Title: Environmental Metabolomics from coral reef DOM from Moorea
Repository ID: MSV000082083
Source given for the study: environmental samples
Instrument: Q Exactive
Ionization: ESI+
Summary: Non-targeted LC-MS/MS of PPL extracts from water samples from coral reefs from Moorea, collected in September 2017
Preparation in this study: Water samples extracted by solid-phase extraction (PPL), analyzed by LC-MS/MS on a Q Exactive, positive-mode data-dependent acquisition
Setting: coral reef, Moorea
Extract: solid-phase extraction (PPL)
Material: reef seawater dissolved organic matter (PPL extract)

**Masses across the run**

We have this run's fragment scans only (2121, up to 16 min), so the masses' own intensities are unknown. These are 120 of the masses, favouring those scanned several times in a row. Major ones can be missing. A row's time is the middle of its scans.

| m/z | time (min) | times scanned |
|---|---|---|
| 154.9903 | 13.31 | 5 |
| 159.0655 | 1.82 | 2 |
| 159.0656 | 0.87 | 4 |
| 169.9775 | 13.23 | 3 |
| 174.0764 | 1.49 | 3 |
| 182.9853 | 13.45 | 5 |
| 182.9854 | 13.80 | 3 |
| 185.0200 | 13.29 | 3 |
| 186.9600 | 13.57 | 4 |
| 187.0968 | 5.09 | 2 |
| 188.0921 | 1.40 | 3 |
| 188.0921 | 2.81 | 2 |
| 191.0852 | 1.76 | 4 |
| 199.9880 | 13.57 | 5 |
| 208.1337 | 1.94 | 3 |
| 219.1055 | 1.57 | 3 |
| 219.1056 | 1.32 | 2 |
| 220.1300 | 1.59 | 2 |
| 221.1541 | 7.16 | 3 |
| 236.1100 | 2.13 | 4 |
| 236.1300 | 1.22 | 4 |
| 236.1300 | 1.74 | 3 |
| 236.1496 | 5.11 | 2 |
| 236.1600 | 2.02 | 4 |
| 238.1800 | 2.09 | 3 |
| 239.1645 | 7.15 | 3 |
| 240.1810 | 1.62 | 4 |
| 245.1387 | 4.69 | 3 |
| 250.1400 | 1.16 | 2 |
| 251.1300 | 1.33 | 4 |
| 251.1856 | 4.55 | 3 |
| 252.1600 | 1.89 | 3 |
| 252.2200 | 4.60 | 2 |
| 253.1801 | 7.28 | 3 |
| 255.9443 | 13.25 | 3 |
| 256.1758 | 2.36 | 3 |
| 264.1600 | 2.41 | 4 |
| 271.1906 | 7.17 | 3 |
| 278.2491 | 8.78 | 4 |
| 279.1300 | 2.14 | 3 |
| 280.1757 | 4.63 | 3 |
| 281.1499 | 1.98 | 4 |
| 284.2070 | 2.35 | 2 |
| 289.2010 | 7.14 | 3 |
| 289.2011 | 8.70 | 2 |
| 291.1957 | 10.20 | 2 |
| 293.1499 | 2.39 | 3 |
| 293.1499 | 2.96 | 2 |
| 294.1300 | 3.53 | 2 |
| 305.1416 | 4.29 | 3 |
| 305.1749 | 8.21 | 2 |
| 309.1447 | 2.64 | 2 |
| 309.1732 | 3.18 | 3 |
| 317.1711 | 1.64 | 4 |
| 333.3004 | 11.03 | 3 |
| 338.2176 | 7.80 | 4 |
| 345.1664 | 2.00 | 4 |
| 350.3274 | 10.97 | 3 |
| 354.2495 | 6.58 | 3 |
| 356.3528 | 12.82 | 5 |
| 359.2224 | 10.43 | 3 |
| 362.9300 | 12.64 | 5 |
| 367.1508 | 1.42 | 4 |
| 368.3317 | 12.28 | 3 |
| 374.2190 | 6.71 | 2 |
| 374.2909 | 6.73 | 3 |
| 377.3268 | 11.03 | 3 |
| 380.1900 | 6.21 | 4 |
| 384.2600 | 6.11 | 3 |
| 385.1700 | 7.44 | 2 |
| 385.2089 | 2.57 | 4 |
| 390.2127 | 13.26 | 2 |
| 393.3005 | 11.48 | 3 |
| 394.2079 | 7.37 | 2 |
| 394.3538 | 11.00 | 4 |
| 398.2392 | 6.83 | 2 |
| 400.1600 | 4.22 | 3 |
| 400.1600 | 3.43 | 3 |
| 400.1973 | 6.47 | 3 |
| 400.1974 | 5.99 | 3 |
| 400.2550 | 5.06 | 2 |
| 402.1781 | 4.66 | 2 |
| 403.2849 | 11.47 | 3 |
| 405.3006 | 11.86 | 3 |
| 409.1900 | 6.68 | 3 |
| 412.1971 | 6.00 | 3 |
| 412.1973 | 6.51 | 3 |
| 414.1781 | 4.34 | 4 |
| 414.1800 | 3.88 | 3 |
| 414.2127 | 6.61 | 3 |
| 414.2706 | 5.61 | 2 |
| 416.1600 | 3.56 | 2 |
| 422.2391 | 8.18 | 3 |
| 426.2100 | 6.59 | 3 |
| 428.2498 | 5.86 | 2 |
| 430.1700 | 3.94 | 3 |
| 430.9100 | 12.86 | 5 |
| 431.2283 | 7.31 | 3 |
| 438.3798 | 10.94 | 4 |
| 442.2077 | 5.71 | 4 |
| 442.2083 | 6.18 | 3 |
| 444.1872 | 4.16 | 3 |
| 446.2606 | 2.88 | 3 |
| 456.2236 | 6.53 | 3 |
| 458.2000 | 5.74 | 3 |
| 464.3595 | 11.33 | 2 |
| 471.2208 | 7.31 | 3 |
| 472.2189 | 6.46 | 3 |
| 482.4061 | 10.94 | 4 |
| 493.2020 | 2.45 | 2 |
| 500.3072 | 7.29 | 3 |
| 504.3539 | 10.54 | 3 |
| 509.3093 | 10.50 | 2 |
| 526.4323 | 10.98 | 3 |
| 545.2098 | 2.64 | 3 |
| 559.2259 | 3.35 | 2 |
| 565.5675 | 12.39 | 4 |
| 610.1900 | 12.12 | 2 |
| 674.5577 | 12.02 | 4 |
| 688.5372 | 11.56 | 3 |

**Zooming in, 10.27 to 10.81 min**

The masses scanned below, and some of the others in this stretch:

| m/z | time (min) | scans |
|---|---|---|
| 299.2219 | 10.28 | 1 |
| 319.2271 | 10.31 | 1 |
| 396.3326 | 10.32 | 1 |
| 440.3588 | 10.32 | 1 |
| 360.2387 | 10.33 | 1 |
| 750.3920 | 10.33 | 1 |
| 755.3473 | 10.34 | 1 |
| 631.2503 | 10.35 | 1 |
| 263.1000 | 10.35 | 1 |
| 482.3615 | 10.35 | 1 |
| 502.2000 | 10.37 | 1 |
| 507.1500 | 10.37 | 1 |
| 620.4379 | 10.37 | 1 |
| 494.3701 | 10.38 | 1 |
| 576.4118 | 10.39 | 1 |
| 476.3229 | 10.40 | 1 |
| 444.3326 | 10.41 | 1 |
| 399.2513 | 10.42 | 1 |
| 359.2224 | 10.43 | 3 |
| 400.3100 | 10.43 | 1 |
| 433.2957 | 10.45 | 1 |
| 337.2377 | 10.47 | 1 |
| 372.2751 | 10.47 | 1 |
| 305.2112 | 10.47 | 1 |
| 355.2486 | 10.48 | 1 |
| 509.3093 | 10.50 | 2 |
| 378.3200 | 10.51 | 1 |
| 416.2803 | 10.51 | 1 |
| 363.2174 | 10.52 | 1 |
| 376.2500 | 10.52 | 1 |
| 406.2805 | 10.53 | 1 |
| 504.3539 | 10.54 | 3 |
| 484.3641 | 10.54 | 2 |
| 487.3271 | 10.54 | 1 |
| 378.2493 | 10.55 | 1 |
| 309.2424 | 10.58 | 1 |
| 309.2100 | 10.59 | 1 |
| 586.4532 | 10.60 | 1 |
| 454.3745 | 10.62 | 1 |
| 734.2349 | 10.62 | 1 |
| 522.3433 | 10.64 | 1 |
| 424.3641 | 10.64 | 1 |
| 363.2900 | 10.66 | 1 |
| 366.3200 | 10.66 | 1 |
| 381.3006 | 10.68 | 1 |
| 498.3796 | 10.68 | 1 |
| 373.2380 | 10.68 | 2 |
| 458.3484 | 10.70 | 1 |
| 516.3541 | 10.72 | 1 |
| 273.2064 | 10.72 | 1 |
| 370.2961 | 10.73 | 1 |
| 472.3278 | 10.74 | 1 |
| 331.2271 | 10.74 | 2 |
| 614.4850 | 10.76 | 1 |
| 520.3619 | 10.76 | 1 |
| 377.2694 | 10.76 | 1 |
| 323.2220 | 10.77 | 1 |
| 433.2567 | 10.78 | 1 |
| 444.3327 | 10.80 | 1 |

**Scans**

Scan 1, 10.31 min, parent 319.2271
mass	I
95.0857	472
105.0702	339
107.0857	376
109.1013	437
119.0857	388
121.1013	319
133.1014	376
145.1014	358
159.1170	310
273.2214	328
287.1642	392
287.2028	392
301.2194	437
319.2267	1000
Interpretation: Composition C20H31O3+; not identified further. Class: Prenol lipids.
Peak assignments: 95.0857 C7H11+ | 105.0702 C8H9+ | 107.0857 C8H11+ | 109.1013 C8H13+ | 119.0857 C9H11+ | 121.1013 C9H13+ (loss of C11H18O3) | 133.1014 C10H13+ (loss of C10H18O3) | 145.1014 C11H13+ (loss of C9H18O3) | 159.1170 C12H15+ (loss of C8H16O3) | 273.2214 C19H29O+ (loss of CH2O2) | 319.2267 C20H31O3+ (precursor)

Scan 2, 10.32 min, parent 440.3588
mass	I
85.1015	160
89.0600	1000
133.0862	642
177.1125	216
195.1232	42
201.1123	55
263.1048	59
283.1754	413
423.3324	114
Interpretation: Ion C22H50NO7+, likely [M+NH4]+ of C22H46O7; structure open. Class: Organooxygen compounds.
Possible structures for C22H46O7 [M+NH4]+ (probability): CCCCCCCCCCOCCOCCOCCOCCOCCOCCO (0.45) | CC(C)CCCCCCCOCCOCCOCCOCCOCCOCCO (0.06) | none of these (0.49)
Peak assignments: 85.1015 C6H13+ | 89.0600 C4H9O2+ | 133.0862 C6H13O3+ | 177.1125 C8H17O4+ | 195.1232 C8H19O5+ | 201.1123 C10H17O4+ | 283.1754 C12H27O7+ (loss of C10H23N) | 423.3324 C22H47O7+ (loss of NH3)

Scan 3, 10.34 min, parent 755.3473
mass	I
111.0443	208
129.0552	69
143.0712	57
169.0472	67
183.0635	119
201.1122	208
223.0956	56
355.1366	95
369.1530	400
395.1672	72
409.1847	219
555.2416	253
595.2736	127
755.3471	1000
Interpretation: Ion C35H56NaO16+, likely [M+Na]+ of C35H56O16; structure open.
Peak assignments: 111.0443 C6H7O2+ | 129.0552 C6H9O3+ | 143.0712 C7H11O3+ | 169.0472 C6H10NaO4+ | 183.0635 C7H12NaO4+ | 201.1122 C10H17O4+ | 355.1366 C15H24NaO8+ | 369.1530 C16H26NaO8+ | 395.1672 C18H28NaO8+ | 409.1847 C19H30NaO8+ | 555.2416 C25H40NaO12+ | 595.2736 C28H44NaO12+ (loss of C7H12O4) | 755.3471 C35H56NaO16+ (precursor)

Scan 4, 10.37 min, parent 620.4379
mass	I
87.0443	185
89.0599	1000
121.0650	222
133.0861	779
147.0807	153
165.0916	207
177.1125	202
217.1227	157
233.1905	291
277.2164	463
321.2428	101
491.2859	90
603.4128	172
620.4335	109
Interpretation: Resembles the [M+NH4]+ spectrum of Nonoxynol-9 (CCCCCCCCCc1ccc(OCCOCCOCCOCCOCCOCCOCCOCCOCCO)cc1, m/z 634.4525); the precursor differs by -CH2. 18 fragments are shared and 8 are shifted. Likely C32H58O10, observed as [M+NH4]+. Likely change: one CH2 fewer (demethylated form or lower homolog). The link is tentative.
Peak assignments: 87.0443 C4H7O2+ | 89.0599 C4H9O2+ | 121.0650 C8H9O+ | 133.0861 C6H13O3+ | 147.0807 C10H11O+ | 165.0916 C10H13O2+ | 177.1125 C8H17O4+ | 233.1905 C16H25O+ | 277.2164 C18H29O2+ | 321.2428 C20H33O3+ | 491.2859 C24H43O10+ (loss of C8H19N) | 603.4128 C32H59O10+ (loss of NH3) | 620.4335 C32H62NO10+ (precursor)

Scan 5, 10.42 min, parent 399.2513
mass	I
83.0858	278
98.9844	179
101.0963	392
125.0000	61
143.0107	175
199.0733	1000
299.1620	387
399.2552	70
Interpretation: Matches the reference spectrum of Tri(butoxyethyl)phosphate. Formula C18H39O7P, ion [M+H]+, structure CCCCOCCOP(=O)(OCCOCCCC)OCCOCCCC. (Organic acids and derivatives / Organic phosphoric acids and derivatives).
Peak assignments: 83.0858 C6H11+ | 98.9844 H4O4P+ | 101.0963 C6H13O+ | 125.0000 C2H6O4P+ | 143.0107 C2H8O5P+ | 199.0733 C6H16O5P+ | 299.1620 C12H28O6P+ (loss of C6H12O) | 399.2552 C18H40O7P+ (precursor)

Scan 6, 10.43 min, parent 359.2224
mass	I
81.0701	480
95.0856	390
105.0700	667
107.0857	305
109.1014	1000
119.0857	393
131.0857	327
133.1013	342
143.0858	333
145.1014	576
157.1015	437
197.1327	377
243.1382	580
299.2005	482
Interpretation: Composition C22H31O4+; not identified further.
Peak assignments: 81.0701 C6H9+ | 95.0856 C7H11+ | 105.0700 C8H9+ | 107.0857 C8H11+ | 109.1014 C8H13+ | 119.0857 C9H11+ | 131.0857 C10H11+ | 133.1013 C10H13+ | 143.0858 C11H11+ | 145.1014 C11H13+ | 157.1015 C12H13+ | 197.1327 C15H17+ (loss of C7H14O4) | 243.1382 C16H19O2+ (loss of C6H12O2) | 299.2005 C20H27O2+ (loss of C2H4O2)

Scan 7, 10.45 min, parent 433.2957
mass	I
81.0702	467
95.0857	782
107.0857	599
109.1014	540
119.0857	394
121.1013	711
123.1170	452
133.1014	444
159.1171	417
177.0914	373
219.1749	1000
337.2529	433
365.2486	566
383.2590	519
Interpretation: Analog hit: terpestacin | CC1=CCC2(C)C(=O)C(=O)C(=C(C)CO)C2CCC(C)C(O)CCC(C)=CCC1 | [M+H]+ | delta +30.0106 | +CH2O. 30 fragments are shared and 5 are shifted. So [M+H]+ of C26H40O5. The scaffold is a hypothesis.
Peak assignments: 81.0702 C6H9+ | 95.0857 C7H11+ | 107.0857 C8H11+ | 109.1014 C8H13+ | 119.0857 C9H11+ | 121.1013 C9H13+ | 123.1170 C9H15+ | 133.1014 C10H13+ | 159.1171 C12H15+ | 177.0914 C11H13O2+

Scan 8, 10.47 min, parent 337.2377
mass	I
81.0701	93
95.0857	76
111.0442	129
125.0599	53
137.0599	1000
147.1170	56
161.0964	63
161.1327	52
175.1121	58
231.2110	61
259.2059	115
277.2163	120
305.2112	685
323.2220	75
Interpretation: Composition C20H33O4+; not identified further.
Peak assignments: 81.0701 C6H9+ | 95.0857 C7H11+ | 111.0442 C6H7O2+ | 125.0599 C7H9O2+ | 137.0599 C8H9O2+ | 147.1170 C11H15+ (loss of C9H18O4) | 161.0964 C11H13O+ (loss of C9H20O3) | 161.1327 C12H17+ (loss of C8H16O4) | 175.1121 C12H15O+ (loss of C8H18O3) | 231.2110 C17H27+ (loss of C3H6O4) | 259.2059 C18H27O+ (loss of C2H6O3) | 277.2163 C18H29O2+ (loss of C2H4O2) | 305.2112 C19H29O3+ (loss of CH4O) | 323.2220 C19H31O4+ (loss of CH2)

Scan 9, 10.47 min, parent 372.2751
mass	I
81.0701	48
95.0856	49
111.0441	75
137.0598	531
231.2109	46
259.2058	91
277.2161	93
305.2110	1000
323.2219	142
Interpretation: Composition C20H38NO5+; not identified further.
Peak assignments: 81.0701 C6H9+ | 95.0856 C7H11+ | 111.0441 C6H7O2+ | 137.0598 C8H9O2+ | 231.2109 C17H27+ | 259.2058 C18H27O+ | 277.2161 C18H29O2+ | 305.2110 C19H29O3+ | 323.2219 C19H31O4+

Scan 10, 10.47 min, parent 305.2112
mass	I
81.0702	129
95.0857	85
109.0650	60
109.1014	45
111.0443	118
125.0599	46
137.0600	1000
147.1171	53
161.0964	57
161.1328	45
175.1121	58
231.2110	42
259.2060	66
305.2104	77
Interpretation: Composition C19H29O3+; not identified further.
Peak assignments: 81.0702 C6H9+ | 95.0857 C7H11+ | 109.0650 C7H9O+ (loss of C12H20O2) | 109.1014 C8H13+ (loss of C11H16O3) | 111.0443 C6H7O2+ (loss of C13H22O) | 125.0599 C7H9O2+ (loss of C12H20O) | 137.0600 C8H9O2+ (loss of C11H20O) | 147.1171 C11H15+ (loss of C8H14O3) | 161.0964 C11H13O+ (loss of C8H16O2) | 161.1328 C12H17+ (loss of C7H12O3) | 175.1121 C12H15O+ (loss of C7H14O2) | 231.2110 C17H27+ (loss of C2H2O3) | 259.2060 C18H27O+ (loss of CH2O2) | 305.2104 C19H29O3+ (precursor)

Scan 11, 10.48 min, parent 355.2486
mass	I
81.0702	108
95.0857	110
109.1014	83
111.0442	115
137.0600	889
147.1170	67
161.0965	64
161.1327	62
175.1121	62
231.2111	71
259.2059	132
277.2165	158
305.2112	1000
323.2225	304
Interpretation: Composition C20H35O5+; not identified further.
Peak assignments: 81.0702 C6H9+ | 95.0857 C7H11+ | 109.1014 C8H13+ | 111.0442 C6H7O2+ | 137.0600 C8H9O2+ | 147.1170 C11H15+ | 161.0965 C11H13O+ | 161.1327 C12H17+ (loss of C8H18O5) | 175.1121 C12H15O+ | 231.2111 C17H27+ (loss of C3H8O5) | 259.2059 C18H27O+ | 277.2165 C18H29O2+ (loss of C2H6O3) | 305.2112 C19H29O3+ | 323.2225 C19H31O4+ (loss of CH4O)

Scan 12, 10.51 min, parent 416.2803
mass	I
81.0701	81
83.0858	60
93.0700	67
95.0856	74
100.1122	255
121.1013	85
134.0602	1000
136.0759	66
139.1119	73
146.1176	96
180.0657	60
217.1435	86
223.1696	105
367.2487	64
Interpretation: Ion C25H38NO4+, likely [M+H]+ of C25H37NO4; structure open. Class: Carboxylic acids and derivatives.
Possible structures for C25H37NO4 [M+H]+ (probability): CCCCCCC=CCCCCCCCC(=O)NC(=Cc1ccc(O)cc1)C(=O)O (in silico) (0.19) | none of these (0.81)
Peak assignments: 81.0701 C6H9+ | 83.0858 C6H11+ | 93.0700 C7H9+ | 95.0856 C7H11+ | 100.1122 C6H14N+ | 121.1013 C9H13+ | 134.0602 C8H8NO+ | 136.0759 C8H10NO+ | 139.1119 C9H15O+ | 146.1176 C7H16NO2+ | 180.0657 C9H10NO3+ | 217.1435 C11H21O4+ (loss of C14H17N) | 223.1696 C14H23O2+ (loss of C11H15NO2)

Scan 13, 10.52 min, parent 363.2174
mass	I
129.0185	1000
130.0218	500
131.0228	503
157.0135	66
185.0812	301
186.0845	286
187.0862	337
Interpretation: Ion formula probably C21H31O5+. A better scan would help confirm this. Much of the strong signal is not assigned to this ion.

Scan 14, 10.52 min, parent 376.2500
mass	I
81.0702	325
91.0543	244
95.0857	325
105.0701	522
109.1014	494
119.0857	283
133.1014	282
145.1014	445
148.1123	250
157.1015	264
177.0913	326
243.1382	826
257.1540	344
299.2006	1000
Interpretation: Composition C22H34NO4+; not identified further.
Peak assignments: 81.0702 C6H9+ | 91.0543 C7H7+ | 95.0857 C7H11+ | 105.0701 C8H9+ | 109.1014 C8H13+ | 119.0857 C9H11+ | 133.1014 C10H13+ | 145.1014 C11H13+ | 157.1015 C12H13+ | 177.0913 C11H13O2+ (loss of C11H21NO2) | 243.1382 C16H19O2+ (loss of C6H15NO2) | 257.1540 C17H21O2+ (loss of C5H13NO2) | 299.2006 C20H27O2+ (loss of C2H7NO2)

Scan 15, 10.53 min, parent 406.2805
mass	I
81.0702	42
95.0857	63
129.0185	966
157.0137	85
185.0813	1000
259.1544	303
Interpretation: Ion C20H40NO7+, likely [M+NH4]+ of C20H36O7; structure open. Class: Carboxylic acids and derivatives.
Possible structures for C20H36O7 [M+NH4]+ (probability): CCCCCCOC(=O)C(O)(CC(=O)OCCCC)CC(=O)OCCCC (0.28) | CCCCCCOC(=O)CC(O)(CC(=O)OCCCC)C(=O)OCCCC (in silico) (0.15) | tributyl 2-ethoxypropane-1,2,3-tricarboxylate, CCCCOC(=O)CC(CC(=O)OCCCC)(OCC)C(=O)OCCCC (0.04) | none of these (0.53)
Peak assignments: 81.0702 C6H9+ | 95.0857 C7H11+ | 129.0185 C5H5O4+ | 157.0137 C6H5O5+ | 185.0813 C9H13O4+ | 259.1544 C13H23O5+ (loss of C7H17NO2)

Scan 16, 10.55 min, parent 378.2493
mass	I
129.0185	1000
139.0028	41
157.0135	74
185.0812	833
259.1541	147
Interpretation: [M+NH4]+, C18H32O7, CCCCOC(=O)CC(O)(CC(=O)OCCCC)C(=O)OCCCC, Tributyl citrate [level 2]. Belongs to Organic acids and derivatives > Carboxylic acids and derivatives.
Peak assignments: 129.0185 C5H5O4+ | 157.0135 C6H5O5+ | 185.0812 C9H13O4+ | 259.1541 C13H23O5+ (loss of C5H13NO2)

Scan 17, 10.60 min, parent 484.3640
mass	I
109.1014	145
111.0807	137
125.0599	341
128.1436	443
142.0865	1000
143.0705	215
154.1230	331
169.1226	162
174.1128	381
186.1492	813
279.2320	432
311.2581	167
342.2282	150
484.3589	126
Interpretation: Composition C27H50NO6+; not identified further.
Peak assignments: 109.1014 C8H13+ | 111.0807 C7H11O+ | 125.0599 C7H9O2+ | 128.1436 C8H18N+ | 142.0865 C7H12NO2+ | 143.0705 C7H11O3+ | 154.1230 C9H16NO+ | 169.1226 C10H17O2+ | 174.1128 C8H16NO3+ | 186.1492 C10H20NO2+ | 279.2320 C18H31O2+ | 311.2581 C19H35O3+ (loss of C8H15NO3) | 342.2282 C18H32NO5+ (loss of C9H18O) | 484.3589 C27H50NO6+ (precursor)

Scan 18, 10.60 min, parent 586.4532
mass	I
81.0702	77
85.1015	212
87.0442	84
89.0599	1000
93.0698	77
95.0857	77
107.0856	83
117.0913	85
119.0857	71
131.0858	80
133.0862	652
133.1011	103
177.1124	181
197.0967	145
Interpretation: [M+NH4]+ of C29H60O10; a weak lead is CCCCCCCCCCCOCCOCCOCCOCCOCCOCCOCCOCCOCCO or something close to it. Class: Organooxygen compounds.
Possible structures for C29H60O10 [M+NH4]+ (probability): CCCCCCCCCCCOCCOCCOCCOCCOCCOCCOCCOCCOCCO (0.50) | none of these (0.50)
Peak assignments: 81.0702 C6H9+ | 85.1015 C6H13+ | 87.0442 C4H7O2+ | 89.0599 C4H9O2+ | 93.0698 C7H9+ | 95.0857 C7H11+ | 107.0856 C8H11+ | 117.0913 C6H13O2+ | 119.0857 C9H11+ | 131.0858 C10H11+ | 133.0862 C6H13O3+ | 133.1011 C10H13+ | 177.1124 C8H17O4+ | 197.0967 C14H13O+

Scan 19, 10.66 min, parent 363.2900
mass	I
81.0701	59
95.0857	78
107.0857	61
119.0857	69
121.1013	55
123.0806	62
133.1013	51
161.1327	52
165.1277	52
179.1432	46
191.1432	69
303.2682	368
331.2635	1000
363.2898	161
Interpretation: Composition C23H39O3+; not identified further.
Peak assignments: 81.0701 C6H9+ | 95.0857 C7H11+ | 107.0857 C8H11+ | 119.0857 C9H11+ | 121.1013 C9H13+ | 123.0806 C8H11O+ | 133.1013 C10H13+ | 161.1327 C12H17+ | 165.1277 C11H17O+ (loss of C12H22O2) | 179.1432 C12H19O+ (loss of C11H20O2) | 191.1432 C13H19O+ (loss of C10H20O2) | 303.2682 C21H35O+ (loss of C2H4O2) | 331.2635 C22H35O2+ (loss of CH4O) | 363.2898 C23H39O3+ (precursor)

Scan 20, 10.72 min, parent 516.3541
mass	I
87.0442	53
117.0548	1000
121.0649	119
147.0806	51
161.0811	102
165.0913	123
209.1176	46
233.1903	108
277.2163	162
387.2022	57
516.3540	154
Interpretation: Ion C27H50NO8+, likely [M+NH4]+ of C27H46O8; structure open. Class: Benzene and substituted derivatives.
Possible structures for C27H46O8 [M+NH4]+ (probability): COC(=O)COCCOCCOCCOCCOCCOc1ccc(C(C)(C)CC(C)(C)C)cc1 (in silico) (0.23) | none of these (0.77)
Peak assignments: 87.0442 C4H7O2+ | 117.0548 C5H9O3+ | 121.0649 C8H9O+ | 147.0806 C10H11O+ | 161.0811 C7H13O4+ | 165.0913 C10H13O2+ | 209.1176 C12H17O3+ | 233.1903 C16H25O+ | 277.2163 C18H29O2+ | 387.2022 C19H31O8+ (loss of C8H19N) | 516.3540 C27H50NO8+ (precursor)

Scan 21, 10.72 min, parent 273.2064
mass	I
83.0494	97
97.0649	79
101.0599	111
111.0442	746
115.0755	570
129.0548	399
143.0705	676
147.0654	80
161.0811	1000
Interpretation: Ion C15H29O4+, likely [M+H]+ of C15H28O4; structure open. Class: Fatty Acyls.
Peak assignments: 83.0494 C5H7O+ (loss of C10H22O3) | 97.0649 C6H9O+ (loss of C9H20O3) | 101.0599 C5H9O2+ (loss of C10H20O2) | 111.0442 C6H7O2+ | 115.0755 C6H11O2+ (loss of C9H18O2) | 129.0548 C6H9O3+ (loss of C9H20O) | 143.0705 C7H11O3+ (loss of C8H18O) | 147.0654 C6H11O4+ (loss of C9H18) | 161.0811 C7H13O4+ (loss of C8H16)

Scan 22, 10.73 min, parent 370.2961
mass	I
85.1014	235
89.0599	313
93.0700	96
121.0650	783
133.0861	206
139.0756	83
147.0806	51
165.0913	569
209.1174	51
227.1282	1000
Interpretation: Ion C21H40NO4+, likely [M+NH4]+ of C21H36O4; structure open. Class: Phenol ethers.
Possible structures for C21H36O4 [M+NH4]+ (probability): CCCCCCC(C)(C)c1ccc(OCCOCCOCCO)cc1 (0.29) | none of these (0.71)
Peak assignments: 85.1014 C6H13+ | 93.0700 C7H9+ | 121.0650 C8H9O+ | 139.0756 C8H11O2+ | 147.0806 C10H11O+ | 165.0913 C10H13O2+ | 227.1282 C12H19O4+ (loss of C9H21N)

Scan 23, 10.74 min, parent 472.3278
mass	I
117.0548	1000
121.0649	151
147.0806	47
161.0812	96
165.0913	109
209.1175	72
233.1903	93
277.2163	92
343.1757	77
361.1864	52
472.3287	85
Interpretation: Ion C25H46NO7+, likely [M+NH4]+ of C25H42O7; structure open. Class: Benzene and substituted derivatives.
Possible structures for C25H42O7 [M+NH4]+ (probability): COC(=O)COCCOCCOCCOCCOc1ccc(C(C)(C)CC(C)(C)C)cc1 (in silico) (0.21) | CCCCCCCCc1ccc(OCCOCCOCCOCCOCC(=O)OC)cc1 (0.04) | none of these (0.75)
Peak assignments: 117.0548 C5H9O3+ | 121.0649 C8H9O+ | 147.0806 C10H11O+ | 161.0812 C7H13O4+ | 165.0913 C10H13O2+ | 209.1175 C12H17O3+ | 233.1903 C16H25O+ | 277.2163 C18H29O2+ (loss of C7H17NO5) | 343.1757 C17H27O7+ (loss of C8H19N) | 472.3287 C25H46NO7+ (precursor)

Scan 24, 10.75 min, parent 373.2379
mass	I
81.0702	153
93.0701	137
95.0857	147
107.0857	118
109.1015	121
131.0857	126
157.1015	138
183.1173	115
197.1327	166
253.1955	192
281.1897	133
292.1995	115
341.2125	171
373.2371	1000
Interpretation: Composition C23H33O4+; not identified further.
Peak assignments: 81.0702 C6H9+ | 93.0701 C7H9+ | 95.0857 C7H11+ | 107.0857 C8H11+ | 109.1015 C8H13+ | 131.0857 C10H11+ | 157.1015 C12H13+ | 183.1173 C14H15+ (loss of C9H18O4) | 197.1327 C15H17+ (loss of C8H16O4) | 253.1955 C19H25+ (loss of C4H8O4) | 281.1897 C20H25O+ (loss of C3H8O3) | 341.2125 C22H29O3+ (loss of CH4O) | 373.2371 C23H33O4+ (precursor)

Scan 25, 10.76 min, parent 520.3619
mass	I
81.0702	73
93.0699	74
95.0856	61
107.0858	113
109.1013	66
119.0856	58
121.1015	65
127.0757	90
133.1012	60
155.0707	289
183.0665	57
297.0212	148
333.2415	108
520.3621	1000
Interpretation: Ion C28H51NNaO6+, likely [M+Na]+ of C28H51NO6; structure open. Another ion of the same compound would help confirm this.
Peak assignments: 81.0702 C6H9+ | 93.0699 C7H9+ | 95.0856 C7H11+ | 107.0858 C8H11+ | 109.1013 C8H13+ | 119.0856 C9H11+ | 121.1015 C9H13+ | 127.0757 C7H11O2+ | 133.1012 C10H13+ | 155.0707 C8H11O3+ | 183.0665 C9H11O4+ | 333.2415 C19H34NaO3+ (loss of C9H17NO3) | 520.3621 C28H51NNaO6+ (precursor)

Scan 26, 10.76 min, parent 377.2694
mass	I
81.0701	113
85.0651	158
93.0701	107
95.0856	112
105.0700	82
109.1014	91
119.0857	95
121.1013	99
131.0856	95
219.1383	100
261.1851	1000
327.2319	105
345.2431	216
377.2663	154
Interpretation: Composition C23H37O4+; not identified further.
Peak assignments: 81.0701 C6H9+ | 85.0651 C5H9O+ | 93.0701 C7H9+ | 95.0856 C7H11+ | 105.0700 C8H9+ | 109.1014 C8H13+ | 119.0857 C9H11+ | 121.1013 C9H13+ | 131.0856 C10H11+ | 219.1383 C14H19O2+ (loss of C9H18O2) | 261.1851 C17H25O2+ (loss of C6H12O2) | 327.2319 C22H31O2+ | 345.2431 C22H33O3+ (loss of CH4O) | 377.2663 C23H37O4+ (precursor)

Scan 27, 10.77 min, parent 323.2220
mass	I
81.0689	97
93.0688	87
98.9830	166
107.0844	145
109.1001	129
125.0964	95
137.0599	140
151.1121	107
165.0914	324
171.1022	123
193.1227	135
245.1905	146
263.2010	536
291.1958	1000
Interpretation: Composition C19H31O4+; not identified further.
Peak assignments: 125.0964 C8H13O+ (loss of C11H18O3) | 137.0599 C8H9O2+ (loss of C11H22O2) | 151.1121 C10H15O+ (loss of C9H16O3) | 165.0914 C10H13O2+ (loss of C9H18O2) | 171.1022 C9H15O3+ (loss of C10H16O) | 193.1227 C12H17O2+ (loss of C7H14O2) | 245.1905 C17H25O+ (loss of C2H6O3) | 263.2010 C17H27O2+ (loss of C2H4O2) | 291.1958 C18H27O3+ (loss of CH4O)

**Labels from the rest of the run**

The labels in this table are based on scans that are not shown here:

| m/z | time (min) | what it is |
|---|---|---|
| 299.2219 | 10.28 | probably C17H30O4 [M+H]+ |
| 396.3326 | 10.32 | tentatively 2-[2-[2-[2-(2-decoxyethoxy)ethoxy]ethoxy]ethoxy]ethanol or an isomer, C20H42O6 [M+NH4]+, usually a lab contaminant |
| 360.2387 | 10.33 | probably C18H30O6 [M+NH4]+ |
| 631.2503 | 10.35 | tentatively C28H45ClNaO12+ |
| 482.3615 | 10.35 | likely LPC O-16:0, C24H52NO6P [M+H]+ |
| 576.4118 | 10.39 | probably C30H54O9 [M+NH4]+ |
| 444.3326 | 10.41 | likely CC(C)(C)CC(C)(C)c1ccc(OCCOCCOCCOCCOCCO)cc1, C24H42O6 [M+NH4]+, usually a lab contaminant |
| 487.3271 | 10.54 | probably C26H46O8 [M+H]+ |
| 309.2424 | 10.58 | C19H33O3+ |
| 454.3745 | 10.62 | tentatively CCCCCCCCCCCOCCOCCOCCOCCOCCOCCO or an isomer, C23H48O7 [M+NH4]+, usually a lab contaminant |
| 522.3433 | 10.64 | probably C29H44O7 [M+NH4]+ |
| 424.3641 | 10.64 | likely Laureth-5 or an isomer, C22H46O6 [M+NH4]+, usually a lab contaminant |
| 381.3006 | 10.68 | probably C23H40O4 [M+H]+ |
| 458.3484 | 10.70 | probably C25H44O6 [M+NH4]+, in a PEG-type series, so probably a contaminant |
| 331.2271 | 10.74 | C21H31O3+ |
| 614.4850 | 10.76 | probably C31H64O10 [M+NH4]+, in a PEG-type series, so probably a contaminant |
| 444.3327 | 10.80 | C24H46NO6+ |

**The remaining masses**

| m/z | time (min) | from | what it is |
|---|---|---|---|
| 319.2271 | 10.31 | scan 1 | C20H31O3+ |
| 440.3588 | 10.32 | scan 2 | probably C22H46O7 [M+NH4]+ |
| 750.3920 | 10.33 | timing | probably [M+NH4]+ of the molecule that gives 755.3473 (C35H56O16) |
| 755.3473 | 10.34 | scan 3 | probably C35H56O16 [M+Na]+ |
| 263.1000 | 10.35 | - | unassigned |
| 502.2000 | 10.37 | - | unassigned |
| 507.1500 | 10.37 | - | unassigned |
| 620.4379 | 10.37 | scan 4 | probably C32H58O10 [M+NH4]+ |
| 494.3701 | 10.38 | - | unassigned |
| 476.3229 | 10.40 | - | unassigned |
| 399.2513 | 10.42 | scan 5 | putatively Tri(butoxyethyl)phosphate, C18H39O7P [M+H]+, usually a lab contaminant |
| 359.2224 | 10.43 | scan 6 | C22H31O4+ |
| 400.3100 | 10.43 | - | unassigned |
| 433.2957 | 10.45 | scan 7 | probably C26H40O5 [M+H]+ |
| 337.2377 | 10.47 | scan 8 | C20H33O4+ |
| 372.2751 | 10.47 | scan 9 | C20H38NO5+ |
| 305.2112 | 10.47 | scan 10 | C19H29O3+ |
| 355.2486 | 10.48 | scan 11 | C20H35O5+ |
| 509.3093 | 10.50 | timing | probably [M+Na]+ of the molecule that gives 487.3271 (C26H46O8) |
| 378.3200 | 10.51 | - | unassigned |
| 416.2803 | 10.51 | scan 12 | probably C25H37NO4 [M+H]+ |
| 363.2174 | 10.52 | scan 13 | tentatively C21H31O5+ (the spectrum may be mixed) |
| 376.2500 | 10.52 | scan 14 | C22H34NO4+ |
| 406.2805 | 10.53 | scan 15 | probably C20H36O7 [M+NH4]+ |
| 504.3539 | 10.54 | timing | probably [M+NH4]+ of the molecule that gives 487.3271 (C26H46O8) |
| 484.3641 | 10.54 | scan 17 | C27H50NO6+ |
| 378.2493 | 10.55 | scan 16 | putatively Tributyl citrate, C18H32O7 [M+NH4]+, usually a lab contaminant |
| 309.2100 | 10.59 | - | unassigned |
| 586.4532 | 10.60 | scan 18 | tentatively CCCCCCCCCCCOCCOCCOCCOCCOCCOCCOCCOCCOCCO or an isomer, C29H60O10 [M+NH4]+, usually a lab contaminant |
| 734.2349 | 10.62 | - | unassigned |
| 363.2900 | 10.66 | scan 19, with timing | probably [M+H-H2O]+ of the molecule that gives 381.3006 (C23H40O4) |
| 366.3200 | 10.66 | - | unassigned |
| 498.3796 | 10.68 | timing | probably [M+H]+ of the molecule that gives 520.3619 (C28H51NO6) |
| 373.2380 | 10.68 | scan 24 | C23H33O4+ |
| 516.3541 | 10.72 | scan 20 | probably C27H46O8 [M+NH4]+ |
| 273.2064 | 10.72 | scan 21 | probably C15H28O4 [M+H]+ |
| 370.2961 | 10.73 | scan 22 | probably C21H36O4 [M+NH4]+, in a PEG-type series, so probably a contaminant |
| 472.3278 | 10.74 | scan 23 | probably C25H42O7 [M+NH4]+ |
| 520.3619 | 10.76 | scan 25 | probably C28H51NO6 [M+Na]+ |
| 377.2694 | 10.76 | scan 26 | C23H37O4+ |
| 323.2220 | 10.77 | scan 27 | C19H31O4+ |
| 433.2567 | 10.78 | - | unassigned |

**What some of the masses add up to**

- At 10.34 min, 2 masses probably come from one molecule, C35H56O16: 755.3473 [M+Na]+ and 750.3920 [M+NH4]+.
- At 10.54 min, 3 masses probably come from one molecule, C26H46O8: 487.3271 [M+H]+, 509.3093 [M+Na]+ and 504.3539 [M+NH4]+.
- At 10.68 min, 2 masses probably come from one molecule, C23H40O4: 381.3006 [M+H]+ and 363.2900 [M+H-H2O]+.
- At 10.76 min, 2 masses probably come from one molecule, C28H51NO6: 520.3619 [M+Na]+ and 498.3796 [M+H]+.